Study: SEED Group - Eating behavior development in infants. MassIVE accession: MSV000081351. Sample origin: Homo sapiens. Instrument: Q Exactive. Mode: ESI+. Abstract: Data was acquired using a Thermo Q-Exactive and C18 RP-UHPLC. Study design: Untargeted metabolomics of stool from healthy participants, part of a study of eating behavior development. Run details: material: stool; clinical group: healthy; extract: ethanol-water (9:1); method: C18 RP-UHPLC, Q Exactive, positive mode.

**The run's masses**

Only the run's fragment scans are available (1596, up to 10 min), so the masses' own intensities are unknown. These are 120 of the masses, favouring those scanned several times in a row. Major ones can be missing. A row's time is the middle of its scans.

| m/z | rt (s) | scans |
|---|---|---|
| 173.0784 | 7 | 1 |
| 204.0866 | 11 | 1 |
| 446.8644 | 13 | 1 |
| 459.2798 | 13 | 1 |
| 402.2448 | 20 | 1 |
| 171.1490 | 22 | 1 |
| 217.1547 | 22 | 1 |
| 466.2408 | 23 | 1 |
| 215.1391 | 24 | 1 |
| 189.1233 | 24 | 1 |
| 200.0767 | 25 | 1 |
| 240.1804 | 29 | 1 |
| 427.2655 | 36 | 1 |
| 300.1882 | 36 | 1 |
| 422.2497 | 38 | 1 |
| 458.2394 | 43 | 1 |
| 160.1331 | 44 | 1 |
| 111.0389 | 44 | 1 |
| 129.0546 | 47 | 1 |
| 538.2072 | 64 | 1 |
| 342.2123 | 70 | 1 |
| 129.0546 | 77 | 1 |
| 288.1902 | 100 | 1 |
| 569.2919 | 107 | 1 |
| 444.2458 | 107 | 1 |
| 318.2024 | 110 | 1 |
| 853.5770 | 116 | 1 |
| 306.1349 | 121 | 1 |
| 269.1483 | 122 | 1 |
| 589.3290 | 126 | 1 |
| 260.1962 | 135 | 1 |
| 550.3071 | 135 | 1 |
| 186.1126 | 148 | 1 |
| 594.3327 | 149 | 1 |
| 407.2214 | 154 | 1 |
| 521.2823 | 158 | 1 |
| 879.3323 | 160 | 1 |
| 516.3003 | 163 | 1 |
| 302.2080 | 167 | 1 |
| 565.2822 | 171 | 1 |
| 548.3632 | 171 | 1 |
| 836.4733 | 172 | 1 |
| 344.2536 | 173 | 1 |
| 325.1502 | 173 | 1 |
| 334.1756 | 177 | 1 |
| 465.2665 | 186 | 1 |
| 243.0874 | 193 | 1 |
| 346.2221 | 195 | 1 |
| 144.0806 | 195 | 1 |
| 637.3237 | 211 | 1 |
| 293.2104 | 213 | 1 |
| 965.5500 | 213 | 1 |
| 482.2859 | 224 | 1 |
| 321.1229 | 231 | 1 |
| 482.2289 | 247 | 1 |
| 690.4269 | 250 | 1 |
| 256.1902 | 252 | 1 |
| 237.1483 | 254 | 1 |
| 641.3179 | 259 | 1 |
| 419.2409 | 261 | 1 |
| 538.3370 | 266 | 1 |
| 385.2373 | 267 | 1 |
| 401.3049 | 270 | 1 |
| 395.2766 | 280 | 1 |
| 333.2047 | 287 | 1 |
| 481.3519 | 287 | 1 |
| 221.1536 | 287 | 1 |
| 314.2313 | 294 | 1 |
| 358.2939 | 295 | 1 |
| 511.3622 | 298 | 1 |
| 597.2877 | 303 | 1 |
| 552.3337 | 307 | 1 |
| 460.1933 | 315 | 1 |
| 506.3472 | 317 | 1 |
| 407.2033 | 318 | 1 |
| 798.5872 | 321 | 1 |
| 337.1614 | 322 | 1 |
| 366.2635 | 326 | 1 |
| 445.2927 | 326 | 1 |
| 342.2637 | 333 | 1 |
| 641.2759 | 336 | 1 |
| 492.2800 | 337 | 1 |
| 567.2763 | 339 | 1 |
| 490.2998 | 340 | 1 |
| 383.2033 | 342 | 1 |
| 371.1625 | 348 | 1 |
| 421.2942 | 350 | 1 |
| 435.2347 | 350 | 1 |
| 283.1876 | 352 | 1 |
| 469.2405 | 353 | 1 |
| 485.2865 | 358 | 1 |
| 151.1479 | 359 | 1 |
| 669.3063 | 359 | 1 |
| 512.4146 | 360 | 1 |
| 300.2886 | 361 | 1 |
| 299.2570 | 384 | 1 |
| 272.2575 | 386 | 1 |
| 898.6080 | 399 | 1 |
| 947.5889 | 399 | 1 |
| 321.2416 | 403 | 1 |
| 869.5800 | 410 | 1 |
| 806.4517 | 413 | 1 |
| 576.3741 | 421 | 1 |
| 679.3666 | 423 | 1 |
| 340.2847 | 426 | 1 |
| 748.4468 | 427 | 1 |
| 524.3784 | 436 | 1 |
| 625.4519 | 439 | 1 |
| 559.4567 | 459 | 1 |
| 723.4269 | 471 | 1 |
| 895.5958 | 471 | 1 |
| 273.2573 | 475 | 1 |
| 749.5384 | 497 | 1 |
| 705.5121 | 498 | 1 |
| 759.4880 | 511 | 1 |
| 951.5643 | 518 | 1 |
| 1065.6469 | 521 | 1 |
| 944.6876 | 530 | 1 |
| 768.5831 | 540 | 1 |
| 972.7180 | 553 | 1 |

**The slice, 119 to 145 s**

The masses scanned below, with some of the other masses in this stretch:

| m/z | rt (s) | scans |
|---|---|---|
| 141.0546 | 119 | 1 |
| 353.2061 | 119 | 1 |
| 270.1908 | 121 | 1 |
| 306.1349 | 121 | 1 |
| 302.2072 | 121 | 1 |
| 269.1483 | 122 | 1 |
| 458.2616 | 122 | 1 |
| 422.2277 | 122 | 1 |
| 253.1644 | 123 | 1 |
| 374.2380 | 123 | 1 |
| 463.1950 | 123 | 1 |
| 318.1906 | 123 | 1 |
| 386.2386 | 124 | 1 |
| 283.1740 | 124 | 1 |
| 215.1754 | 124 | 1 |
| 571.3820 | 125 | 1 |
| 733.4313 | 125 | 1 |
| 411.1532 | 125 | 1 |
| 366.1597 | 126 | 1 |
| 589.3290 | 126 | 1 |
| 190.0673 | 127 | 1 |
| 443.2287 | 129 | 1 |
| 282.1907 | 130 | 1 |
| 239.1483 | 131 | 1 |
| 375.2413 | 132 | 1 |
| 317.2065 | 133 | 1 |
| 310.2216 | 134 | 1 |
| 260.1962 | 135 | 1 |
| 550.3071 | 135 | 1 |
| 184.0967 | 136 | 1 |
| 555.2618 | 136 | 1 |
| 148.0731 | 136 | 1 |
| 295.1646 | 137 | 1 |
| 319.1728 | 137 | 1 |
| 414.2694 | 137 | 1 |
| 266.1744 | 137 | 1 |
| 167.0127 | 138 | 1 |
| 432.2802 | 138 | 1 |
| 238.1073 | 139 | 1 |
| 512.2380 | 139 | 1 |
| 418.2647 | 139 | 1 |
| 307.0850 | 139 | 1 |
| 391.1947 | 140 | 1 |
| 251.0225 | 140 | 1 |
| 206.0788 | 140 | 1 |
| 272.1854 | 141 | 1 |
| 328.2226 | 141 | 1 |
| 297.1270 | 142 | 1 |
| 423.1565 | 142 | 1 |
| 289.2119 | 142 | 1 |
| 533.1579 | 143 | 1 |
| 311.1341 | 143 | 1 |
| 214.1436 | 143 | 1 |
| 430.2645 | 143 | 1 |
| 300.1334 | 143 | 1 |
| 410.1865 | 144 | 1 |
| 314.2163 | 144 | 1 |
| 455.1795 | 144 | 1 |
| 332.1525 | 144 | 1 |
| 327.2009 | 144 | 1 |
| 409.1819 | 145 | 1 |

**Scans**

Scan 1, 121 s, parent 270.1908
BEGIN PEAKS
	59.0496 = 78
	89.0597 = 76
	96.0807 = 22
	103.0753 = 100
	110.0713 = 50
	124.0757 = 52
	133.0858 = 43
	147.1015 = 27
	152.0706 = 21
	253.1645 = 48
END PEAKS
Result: Ion formula C11H28NO6+; adduct and structure open. Confidence 1.00.

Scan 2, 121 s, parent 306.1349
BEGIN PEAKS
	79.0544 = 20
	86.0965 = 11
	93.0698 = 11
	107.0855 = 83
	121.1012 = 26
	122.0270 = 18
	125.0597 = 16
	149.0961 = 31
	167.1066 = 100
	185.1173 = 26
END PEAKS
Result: C13H24NO5S+; most likely C13H23NO5S as [M+H]+. No structure assigned. Confidence 0.87. Class: Carboxylic acids and derivatives.

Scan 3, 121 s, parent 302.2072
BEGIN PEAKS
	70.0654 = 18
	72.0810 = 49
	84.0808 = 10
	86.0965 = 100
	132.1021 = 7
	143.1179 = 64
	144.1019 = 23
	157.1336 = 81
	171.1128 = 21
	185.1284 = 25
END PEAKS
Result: C14H28N3O4+; most likely C14H27N3O4 as [M+H]+. No structure assigned. Confidence 0.97.

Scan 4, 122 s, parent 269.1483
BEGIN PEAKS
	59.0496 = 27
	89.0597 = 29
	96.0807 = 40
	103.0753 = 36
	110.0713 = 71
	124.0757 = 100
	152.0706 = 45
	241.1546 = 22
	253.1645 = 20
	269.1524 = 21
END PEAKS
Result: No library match. Formula: undetermined. Precursor loses CO to 241.1546. Small ions: 152.0706 C8H10NO2+, 124.0757 C7H10NO+, 103.0753 C5H11O2+, 96.0807 C6H10N+, 89.0597 C4H9O2+. Often a marker: 89.0597 (polyethylene glycol unit); isomers are possible.

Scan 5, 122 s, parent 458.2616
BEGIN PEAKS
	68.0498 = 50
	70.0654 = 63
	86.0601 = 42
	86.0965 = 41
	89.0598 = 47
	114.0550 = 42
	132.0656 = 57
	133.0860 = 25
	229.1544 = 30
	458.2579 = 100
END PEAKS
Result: Ion formula probably C19H40NO11+. A better scan would help confirm this. Confidence 0.69.

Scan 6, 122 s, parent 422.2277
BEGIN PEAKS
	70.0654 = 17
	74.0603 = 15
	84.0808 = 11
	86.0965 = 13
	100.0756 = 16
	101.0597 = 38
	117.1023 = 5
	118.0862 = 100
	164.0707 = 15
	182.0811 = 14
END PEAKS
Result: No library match. Ranked ion formulas (unconfirmed): C21H32N3O6+ 0.38. Small ions: 118.0862 C5H12NO2+, 101.0597 C5H9O2+, 86.0965 C5H12N+, 74.0603 C3H8NO+, 70.0654 C4H8N+. Often a marker: 70.0654 (proline immonium); isomers are possible.

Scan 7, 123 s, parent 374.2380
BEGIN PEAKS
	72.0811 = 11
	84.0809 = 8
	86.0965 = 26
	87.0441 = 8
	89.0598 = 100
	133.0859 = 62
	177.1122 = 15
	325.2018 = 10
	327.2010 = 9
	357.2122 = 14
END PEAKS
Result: Ion formula C15H36NO9+; adduct and structure open. Confidence 0.99.

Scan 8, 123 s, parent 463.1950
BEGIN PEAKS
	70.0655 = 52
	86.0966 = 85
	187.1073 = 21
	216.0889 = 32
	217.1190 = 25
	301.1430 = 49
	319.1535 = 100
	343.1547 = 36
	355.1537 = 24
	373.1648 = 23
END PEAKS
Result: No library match. Formula: undetermined. Precursor loses C6H10O5 to 301.1430. Small ions: 86.0966 C5H12N+, 70.0655 C4H8N+. Often a marker: 86.0966 (leucine or isoleucine immonium), 70.0655 (proline immonium); isomers are possible.

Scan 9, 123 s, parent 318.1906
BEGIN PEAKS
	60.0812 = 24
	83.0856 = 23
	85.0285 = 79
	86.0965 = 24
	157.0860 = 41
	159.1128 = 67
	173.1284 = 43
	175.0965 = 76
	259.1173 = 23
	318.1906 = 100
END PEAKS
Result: Assigned ions: 259.1173 C12H19O6+, 175.0965 C8H15O4+, 157.0860 C8H13O3+, 86.0965 C5H12N+, 85.0285 C4H5O2+, 60.0812 C3H10N+. CAR 8:1;O2, C15H27NO6, [M+H]+; acylcarnitine by its class-specific fragments. Only the carbons, unsaturation and extra oxygens of the chain are known.

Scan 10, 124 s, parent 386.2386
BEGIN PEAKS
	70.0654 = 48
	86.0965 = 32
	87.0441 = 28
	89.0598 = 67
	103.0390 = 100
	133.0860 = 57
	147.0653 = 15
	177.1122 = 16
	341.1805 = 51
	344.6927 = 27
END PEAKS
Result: Fragments: 341.1805 C14H29O9+, 177.1122 C8H17O4+, 147.0653 C6H11O4+, 103.0390 C4H7O3+, 89.0598 C4H9O2+, 87.0441 C4H7O2+. Ion formula C16H36NO9+; adduct and structure open. Confidence 0.96.

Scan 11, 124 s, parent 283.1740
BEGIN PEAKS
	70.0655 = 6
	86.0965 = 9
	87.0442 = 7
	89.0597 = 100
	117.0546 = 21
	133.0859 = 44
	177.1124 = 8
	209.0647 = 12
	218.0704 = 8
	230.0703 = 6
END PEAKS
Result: [M+H]+ of C12H26O7; best candidate, uncertain: Hexaethylene glycol, OCCOCCOCCOCCOCCOCCO. Confidence 0.56.
Structure candidates for C12H26O7 [M+H]+, most likely first:
Hexaethylene glycol, OCCOCCOCCOCCOCCOCCO: 0.56
not listed: 0.44

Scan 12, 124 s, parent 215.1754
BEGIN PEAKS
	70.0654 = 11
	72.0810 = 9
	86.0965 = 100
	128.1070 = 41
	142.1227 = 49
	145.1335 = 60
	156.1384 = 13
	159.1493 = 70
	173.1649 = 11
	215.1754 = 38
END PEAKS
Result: [M+H]+ of C11H22N2O2, probably N-[5-(propanoylamino)pentyl]propanamide, CCC(=O)NCCCCCNC(=O)CC. Confidence 0.72. Class: Carboxylic acids and derivatives.
Structure candidates for C11H22N2O2 [M+H]+, most likely first:
N-[5-(propanoylamino)pentyl]propanamide, CCC(=O)NCCCCCNC(=O)CC: 0.72
not listed: 0.28

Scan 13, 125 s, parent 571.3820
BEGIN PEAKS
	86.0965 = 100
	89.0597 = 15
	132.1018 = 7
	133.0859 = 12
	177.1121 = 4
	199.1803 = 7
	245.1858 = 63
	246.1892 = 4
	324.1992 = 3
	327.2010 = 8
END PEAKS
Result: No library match. Formula: undetermined. Small ions: 89.0597 C4H9O2+, 86.0965 C5H12N+. Often a marker: 89.0597 (polyethylene glycol unit), 86.0965 (leucine or isoleucine immonium); isomers are possible.

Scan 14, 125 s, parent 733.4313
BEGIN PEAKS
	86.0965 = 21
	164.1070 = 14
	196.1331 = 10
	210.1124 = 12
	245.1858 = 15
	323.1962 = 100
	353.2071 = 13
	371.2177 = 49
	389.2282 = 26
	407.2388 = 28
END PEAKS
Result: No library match. Formula: undetermined. Small ions: 164.1070 C10H14NO+, 86.0965 C5H12N+. Often a marker: 86.0965 (leucine or isoleucine immonium); isomers are possible.

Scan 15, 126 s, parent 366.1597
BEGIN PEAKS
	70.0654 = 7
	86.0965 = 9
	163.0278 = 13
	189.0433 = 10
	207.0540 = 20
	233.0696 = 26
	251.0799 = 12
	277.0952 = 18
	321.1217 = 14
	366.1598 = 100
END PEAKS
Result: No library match. Formula: undetermined. Small ions: 86.0965 C5H12N+, 70.0654 C4H8N+. Often a marker: 86.0965 (leucine or isoleucine immonium), 70.0654 (proline immonium); isomers are possible.

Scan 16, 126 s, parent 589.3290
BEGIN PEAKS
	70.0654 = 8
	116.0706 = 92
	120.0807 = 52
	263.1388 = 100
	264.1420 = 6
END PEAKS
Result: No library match. Ranked ion formulas (unconfirmed): C32H49N2O6S+ 0.17. Small ions: 120.0807 C8H10N+, 116.0706 C5H10NO2+, 70.0654 C4H8N+. Often a marker: 120.0807 (phenylalanine immonium); isomers are possible.

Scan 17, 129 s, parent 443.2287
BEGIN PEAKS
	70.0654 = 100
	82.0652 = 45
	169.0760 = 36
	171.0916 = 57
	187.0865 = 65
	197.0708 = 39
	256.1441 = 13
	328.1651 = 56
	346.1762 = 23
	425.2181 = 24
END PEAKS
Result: Assigned ions: 187.0865 C11H11N2O+, 171.0916 C11H11N2+, 70.0654 C4H8N+. C23H31N4O5+; most likely C23H30N4O5 as [M+H]+. No structure assigned. Confidence 0.95. Class: Carboxylic acids and derivatives.

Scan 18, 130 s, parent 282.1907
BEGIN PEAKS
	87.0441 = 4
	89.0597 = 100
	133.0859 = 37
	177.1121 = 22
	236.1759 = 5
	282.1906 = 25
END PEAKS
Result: Assigned product ions: 177.1121 C8H17O4+, 89.0597 C4H9O2+. [M+NH4]+ of C12H24O6, probably 18-Crown-6, C1COCCOCCOCCOCCOCCO1. Confidence 0.79. Class: Organooxygen compounds.
Structure candidates for C12H24O6 [M+NH4]+, most likely first:
18-Crown-6, C1COCCOCCOCCOCCOCCO1: 0.79
not listed: 0.21

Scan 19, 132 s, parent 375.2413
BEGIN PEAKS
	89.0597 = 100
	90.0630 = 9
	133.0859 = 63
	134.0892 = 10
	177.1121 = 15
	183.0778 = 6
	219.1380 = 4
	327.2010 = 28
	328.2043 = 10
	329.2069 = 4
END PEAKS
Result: C15H36NO9+; most likely C15H32O9 as [M+NH4]+. No structure assigned. The selected precursor is its M+1 isotope peak. Confidence 0.86.

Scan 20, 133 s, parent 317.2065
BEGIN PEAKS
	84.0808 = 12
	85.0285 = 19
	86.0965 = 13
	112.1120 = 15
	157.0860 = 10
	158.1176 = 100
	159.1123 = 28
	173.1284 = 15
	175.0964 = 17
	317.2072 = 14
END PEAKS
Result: C15H29N2O5+; most likely C15H28N2O5 as [M+H]+. No structure assigned. Confidence 0.94. Class: Carboxylic acids and derivatives.

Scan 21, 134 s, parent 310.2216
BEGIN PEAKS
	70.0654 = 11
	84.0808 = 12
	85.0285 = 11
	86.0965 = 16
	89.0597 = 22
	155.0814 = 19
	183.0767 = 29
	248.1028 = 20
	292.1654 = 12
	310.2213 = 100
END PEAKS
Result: Ion formula probably C14H32NO6+. A better scan would help confirm this.

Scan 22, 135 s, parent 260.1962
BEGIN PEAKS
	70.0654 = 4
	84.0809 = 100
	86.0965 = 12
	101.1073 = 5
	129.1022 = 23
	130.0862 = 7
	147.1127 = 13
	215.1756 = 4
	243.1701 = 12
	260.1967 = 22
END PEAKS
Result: Fragments: 147.1127 C6H15N2O2+, 129.1022 C6H13N2O+, 84.0809 C5H10N+. [M+H]+ of H-Lys-Leu-OH (C12H25N3O3); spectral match. CC(C)CC(NC(=O)C(N)CCCCN)C(=O)O The spectrum does not separate it from Lysyl-Isoleucine (CCC(C)C(NC(=O)C(N)CCCCN)C(=O)O).

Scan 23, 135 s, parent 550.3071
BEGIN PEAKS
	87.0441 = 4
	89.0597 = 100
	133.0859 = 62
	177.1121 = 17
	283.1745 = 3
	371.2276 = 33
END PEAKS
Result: Fragments: 371.2276 C16H35O9+, 177.1121 C8H17O4+, 89.0597 C4H9O2+. C22H48NO14+; most likely C22H44O14 as [M+NH4]+. No structure assigned. Confidence 0.99. Class: Organooxygen compounds.
Structure candidates for C22H44O14 [M+NH4]+, most likely first:
OCCOCCOCCOCCOCCOCCOCCOCCOC1OC(CO)C(O)C(O)C1O (in silico): 0.20
not listed: 0.80

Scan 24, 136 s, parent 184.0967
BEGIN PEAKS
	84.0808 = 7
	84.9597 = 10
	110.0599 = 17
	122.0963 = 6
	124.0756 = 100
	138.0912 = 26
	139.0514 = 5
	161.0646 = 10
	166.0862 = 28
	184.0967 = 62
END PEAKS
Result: C9H14NO3+; most likely C9H13NO3 as [M+H]+. No structure assigned. Confidence 0.91.
Structure candidates for C9H13NO3 [M+H]+, most likely first:
CC1(C)OC(=O)C2C(=O)NCCC21: 0.07
O=C(O)CC12CCCN1C(=O)CC2 (in silico): 0.04
not listed: 0.89

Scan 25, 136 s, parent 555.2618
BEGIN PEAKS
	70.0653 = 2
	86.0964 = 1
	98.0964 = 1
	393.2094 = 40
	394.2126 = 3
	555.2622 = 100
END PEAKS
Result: Appears at about the same time as scan 23, and together they fit one molecule, C22H44O14, as [M+NH4]+ there and [M+Na]+ here. So this ion is probably C22H44NaO14+.

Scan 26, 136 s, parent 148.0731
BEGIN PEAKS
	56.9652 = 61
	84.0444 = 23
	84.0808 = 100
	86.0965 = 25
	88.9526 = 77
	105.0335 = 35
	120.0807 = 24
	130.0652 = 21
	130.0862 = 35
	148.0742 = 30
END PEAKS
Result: Ion formula C7H11NNaO+; adduct and structure open. Another ion of the same compound would help confirm this. Some main peaks are unassigned, so the spectrum may be mixed.

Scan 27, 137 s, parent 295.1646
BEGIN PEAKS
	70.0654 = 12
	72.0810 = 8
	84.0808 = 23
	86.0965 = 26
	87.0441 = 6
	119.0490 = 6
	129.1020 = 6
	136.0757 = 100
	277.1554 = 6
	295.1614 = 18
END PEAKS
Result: [M+H]+ of C15H22N2O4: H-Tyr-Ile-OH, CCC(C)C(NC(=O)C(N)Cc1ccc(O)cc1)C(=O)O, or an isomer much like it. Confidence 0.90. Class: Carboxylic acids and derivatives.
Structure candidates for C15H22N2O4 [M+H]+, most likely first:
H-Tyr-Ile-OH, CCC(C)C(NC(=O)C(N)Cc1ccc(O)cc1)C(=O)O: 0.16
H-Tyr-Leu-OH, CC(C)CC(NC(=O)C(N)Cc1ccc(O)cc1)C(=O)O: 0.09
not listed: 0.75

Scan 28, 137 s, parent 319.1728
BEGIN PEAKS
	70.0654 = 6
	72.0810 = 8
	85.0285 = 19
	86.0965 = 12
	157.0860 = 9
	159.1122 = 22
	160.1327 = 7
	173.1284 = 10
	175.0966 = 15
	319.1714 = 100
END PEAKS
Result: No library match. Formula: undetermined. Small ions: 86.0965 C5H12N+, 85.0285 C4H5O2+, 72.0810 C4H10N+, 70.0654 C4H8N+. Often a marker: 86.0965 (leucine or isoleucine immonium), 70.0654 (proline immonium); isomers are possible.

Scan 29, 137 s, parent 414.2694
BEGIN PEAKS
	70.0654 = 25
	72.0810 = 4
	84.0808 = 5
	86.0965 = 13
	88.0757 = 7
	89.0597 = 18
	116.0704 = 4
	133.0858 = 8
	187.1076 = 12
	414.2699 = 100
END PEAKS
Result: Ion formula probably C18H40NO9+. Confidence 0.69.

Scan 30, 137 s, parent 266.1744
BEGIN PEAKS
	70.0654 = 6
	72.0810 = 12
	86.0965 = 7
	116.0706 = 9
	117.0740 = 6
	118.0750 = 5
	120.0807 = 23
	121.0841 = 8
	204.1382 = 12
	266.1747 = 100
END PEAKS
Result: C15H24NO3+; most likely C15H23NO3 as [M+H]+. No structure assigned. A better scan would help confirm this. Confidence 0.72.

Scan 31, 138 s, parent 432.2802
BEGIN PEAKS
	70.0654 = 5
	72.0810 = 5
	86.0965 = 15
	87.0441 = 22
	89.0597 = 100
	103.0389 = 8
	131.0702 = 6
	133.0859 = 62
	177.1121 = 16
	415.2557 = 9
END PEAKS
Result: Assigned ions: 177.1121 C8H17O4+, 89.0597 C4H9O2+, 87.0441 C4H7O2+. [M+NH4]+ of C18H38O10, probably Nonaethylene glycol, OCCOCCOCCOCCOCCOCCOCCOCCOCCO. Confidence 0.85. Class: Organooxygen compounds.
Structure candidates for C18H38O10 [M+NH4]+, most likely first:
Nonaethylene glycol, OCCOCCOCCOCCOCCOCCOCCOCCOCCO: 0.85
not listed: 0.15

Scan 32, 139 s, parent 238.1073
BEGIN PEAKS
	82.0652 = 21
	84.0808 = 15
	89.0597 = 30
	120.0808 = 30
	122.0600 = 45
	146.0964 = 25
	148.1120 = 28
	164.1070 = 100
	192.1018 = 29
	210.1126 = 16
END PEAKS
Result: C12H16NO4+; most likely C12H15NO4 as [M+H]+. No structure assigned. Confidence 0.74.

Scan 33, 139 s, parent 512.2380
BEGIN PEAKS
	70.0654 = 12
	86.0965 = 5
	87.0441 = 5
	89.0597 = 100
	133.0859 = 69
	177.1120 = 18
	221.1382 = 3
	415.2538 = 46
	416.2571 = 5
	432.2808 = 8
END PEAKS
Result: [M+NH4]+ of C18H38O13S, probably O=S(=O)(O)OCCOCCOCCOCCOCCOCCOCCOCCOCCO. Confidence 0.71. Class: Organic sulfuric acids and derivatives.
Structure candidates for C18H38O13S [M+NH4]+, most likely first:
O=S(=O)(O)OCCOCCOCCOCCOCCOCCOCCOCCOCCO: 0.71
not listed: 0.29

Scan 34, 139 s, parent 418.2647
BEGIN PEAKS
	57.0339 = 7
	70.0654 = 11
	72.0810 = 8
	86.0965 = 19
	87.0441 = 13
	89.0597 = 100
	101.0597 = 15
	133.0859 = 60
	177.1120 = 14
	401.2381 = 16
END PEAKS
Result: Fragment formulas: 401.2381 C17H37O10+, 177.1120 C8H17O4+, 101.0597 C5H9O2+, 89.0597 C4H9O2+. C17H40NO10+; most likely C17H36O10 as [M+NH4]+. No structure assigned. Confidence 0.98.

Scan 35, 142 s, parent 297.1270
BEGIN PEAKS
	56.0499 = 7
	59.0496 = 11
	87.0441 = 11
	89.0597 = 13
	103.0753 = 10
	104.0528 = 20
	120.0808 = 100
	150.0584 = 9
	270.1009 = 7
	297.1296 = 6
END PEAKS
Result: Marker ions: 120.0808 phenylalanine immonium. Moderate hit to H-Phe-Met-OH, CSCCC(NC(=O)C(N)Cc1ccccc1)C(=O)O; C14H20N2O3S as [M+H]+. The formula is firmer than the structure.

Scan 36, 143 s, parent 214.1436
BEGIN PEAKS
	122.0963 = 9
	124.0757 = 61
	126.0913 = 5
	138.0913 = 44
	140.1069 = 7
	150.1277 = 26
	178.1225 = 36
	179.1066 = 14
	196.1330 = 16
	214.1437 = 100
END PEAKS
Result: Ion formula C11H20NO3+; adduct and structure open. Confidence 1.00.

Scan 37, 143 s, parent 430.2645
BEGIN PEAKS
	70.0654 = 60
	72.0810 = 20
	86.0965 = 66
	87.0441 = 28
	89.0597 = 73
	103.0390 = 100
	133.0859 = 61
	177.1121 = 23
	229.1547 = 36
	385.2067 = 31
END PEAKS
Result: Ion formula C18H40NO10+; adduct and structure open. Confidence 0.97.

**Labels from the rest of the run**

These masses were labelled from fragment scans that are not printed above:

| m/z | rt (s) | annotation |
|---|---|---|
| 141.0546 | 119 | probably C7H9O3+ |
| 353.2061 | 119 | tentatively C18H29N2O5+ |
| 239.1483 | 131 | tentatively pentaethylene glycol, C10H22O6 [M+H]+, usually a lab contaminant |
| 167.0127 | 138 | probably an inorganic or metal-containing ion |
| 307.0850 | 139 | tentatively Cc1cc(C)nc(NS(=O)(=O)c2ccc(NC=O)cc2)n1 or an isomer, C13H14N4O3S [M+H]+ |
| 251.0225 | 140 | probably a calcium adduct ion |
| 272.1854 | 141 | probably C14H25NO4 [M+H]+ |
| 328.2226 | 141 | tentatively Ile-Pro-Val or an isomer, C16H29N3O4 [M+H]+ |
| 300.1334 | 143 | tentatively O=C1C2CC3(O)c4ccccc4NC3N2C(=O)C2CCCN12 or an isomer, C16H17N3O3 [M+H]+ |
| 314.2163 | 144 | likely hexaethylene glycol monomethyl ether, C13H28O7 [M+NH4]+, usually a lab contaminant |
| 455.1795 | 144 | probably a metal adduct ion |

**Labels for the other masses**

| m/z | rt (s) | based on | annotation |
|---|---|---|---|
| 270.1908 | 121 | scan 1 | C11H28NO6+ |
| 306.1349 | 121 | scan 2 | probably C13H23NO5S [M+H]+ |
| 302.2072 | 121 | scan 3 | probably C14H27N3O4 [M+H]+ |
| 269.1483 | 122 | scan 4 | unknown |
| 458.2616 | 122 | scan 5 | tentatively C19H40NO11+ |
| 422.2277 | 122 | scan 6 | unknown |
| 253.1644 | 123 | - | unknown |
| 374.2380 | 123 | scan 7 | C15H36NO9+ |
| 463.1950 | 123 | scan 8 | unknown |
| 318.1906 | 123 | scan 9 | CAR 8:1;O2, C15H27NO6 [M+H]+ |
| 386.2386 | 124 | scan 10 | C16H36NO9+ |
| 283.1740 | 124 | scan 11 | tentatively Hexaethylene glycol, C12H26O7 [M+H]+, usually a lab contaminant |
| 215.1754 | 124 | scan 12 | likely N-[5-(propanoylamino)pentyl]propanamide, C11H22N2O2 [M+H]+, usually a lab contaminant |
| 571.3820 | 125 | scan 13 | unknown |
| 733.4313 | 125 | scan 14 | unknown |
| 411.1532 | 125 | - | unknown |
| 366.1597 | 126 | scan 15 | unknown |
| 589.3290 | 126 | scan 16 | unknown |
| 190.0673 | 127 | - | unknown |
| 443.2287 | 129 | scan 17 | probably C23H30N4O5 [M+H]+ |
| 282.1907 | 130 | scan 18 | likely 18-Crown-6, C12H24O6 [M+NH4]+, usually a lab contaminant |
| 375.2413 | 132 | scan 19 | perhaps an isotope peak of C15H36NO9+ |
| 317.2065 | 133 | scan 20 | probably C15H28N2O5 [M+H]+ |
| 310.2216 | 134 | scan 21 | tentatively C14H32NO6+ |
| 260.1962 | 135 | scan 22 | putatively H-Lys-Leu-OH or an isomer, C12H25N3O3 [M+H]+ |
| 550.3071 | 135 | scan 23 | probably C22H44O14 [M+NH4]+, in a PEG-type series, so probably a contaminant |
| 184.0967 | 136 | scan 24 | probably C9H13NO3 [M+H]+ |
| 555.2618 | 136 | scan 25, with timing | probably [M+Na]+ of the molecule that gives 550.3071 (C22H44O14), in a PEG-type series, so probably a contaminant |
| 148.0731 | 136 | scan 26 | probably C7H11NNaO+ (the spectrum may be mixed) |
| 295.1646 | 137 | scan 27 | H-Tyr-Ile-OH or an isomer, C15H22N2O4 [M+H]+ |
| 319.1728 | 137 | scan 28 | unknown |
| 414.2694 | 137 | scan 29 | tentatively C18H40NO9+ |
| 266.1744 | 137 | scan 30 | probably C15H23NO3 [M+H]+ |
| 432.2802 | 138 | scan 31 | likely Nonaethylene glycol, C18H38O10 [M+NH4]+, usually a lab contaminant |
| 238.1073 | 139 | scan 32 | probably C12H15NO4 [M+H]+ |
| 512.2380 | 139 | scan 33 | likely O=S(=O)(O)OCCOCCOCCOCCOCCOCCOCCOCCOCCO, C18H38O13S [M+NH4]+, usually a lab contaminant |
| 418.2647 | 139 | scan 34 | probably C17H36O10 [M+NH4]+ |
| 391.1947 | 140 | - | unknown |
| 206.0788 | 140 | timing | probably [M+Na]+ of the molecule that gives 184.0967 (C9H13NO3) |
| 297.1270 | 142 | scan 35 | tentatively H-Phe-Met-OH or an isomer, C14H20N2O3S [M+H]+ |
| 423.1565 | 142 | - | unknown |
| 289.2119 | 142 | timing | probably [M+NH4]+ of the molecule that gives 272.1854 (C14H25NO4) |
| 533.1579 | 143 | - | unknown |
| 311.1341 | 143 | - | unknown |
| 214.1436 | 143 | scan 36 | C11H20NO3+ |
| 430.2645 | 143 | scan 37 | C18H40NO10+ |
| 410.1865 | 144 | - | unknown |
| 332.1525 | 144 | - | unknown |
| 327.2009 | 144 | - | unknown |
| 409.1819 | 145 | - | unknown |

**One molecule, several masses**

- At 135 s, 2 masses probably come from one molecule, C22H44O14, in a PEG-type series, so probably a contaminant: 550.3071 [M+NH4]+ and 555.2618 [M+Na]+.
- At 136 s, 2 masses probably come from one molecule, C9H13NO3: 184.0967 [M+H]+ and 206.0788 [M+Na]+.
- At 141 s, 2 masses probably come from one molecule, C14H25NO4: 272.1854 [M+H]+ and 289.2119 [M+NH4]+.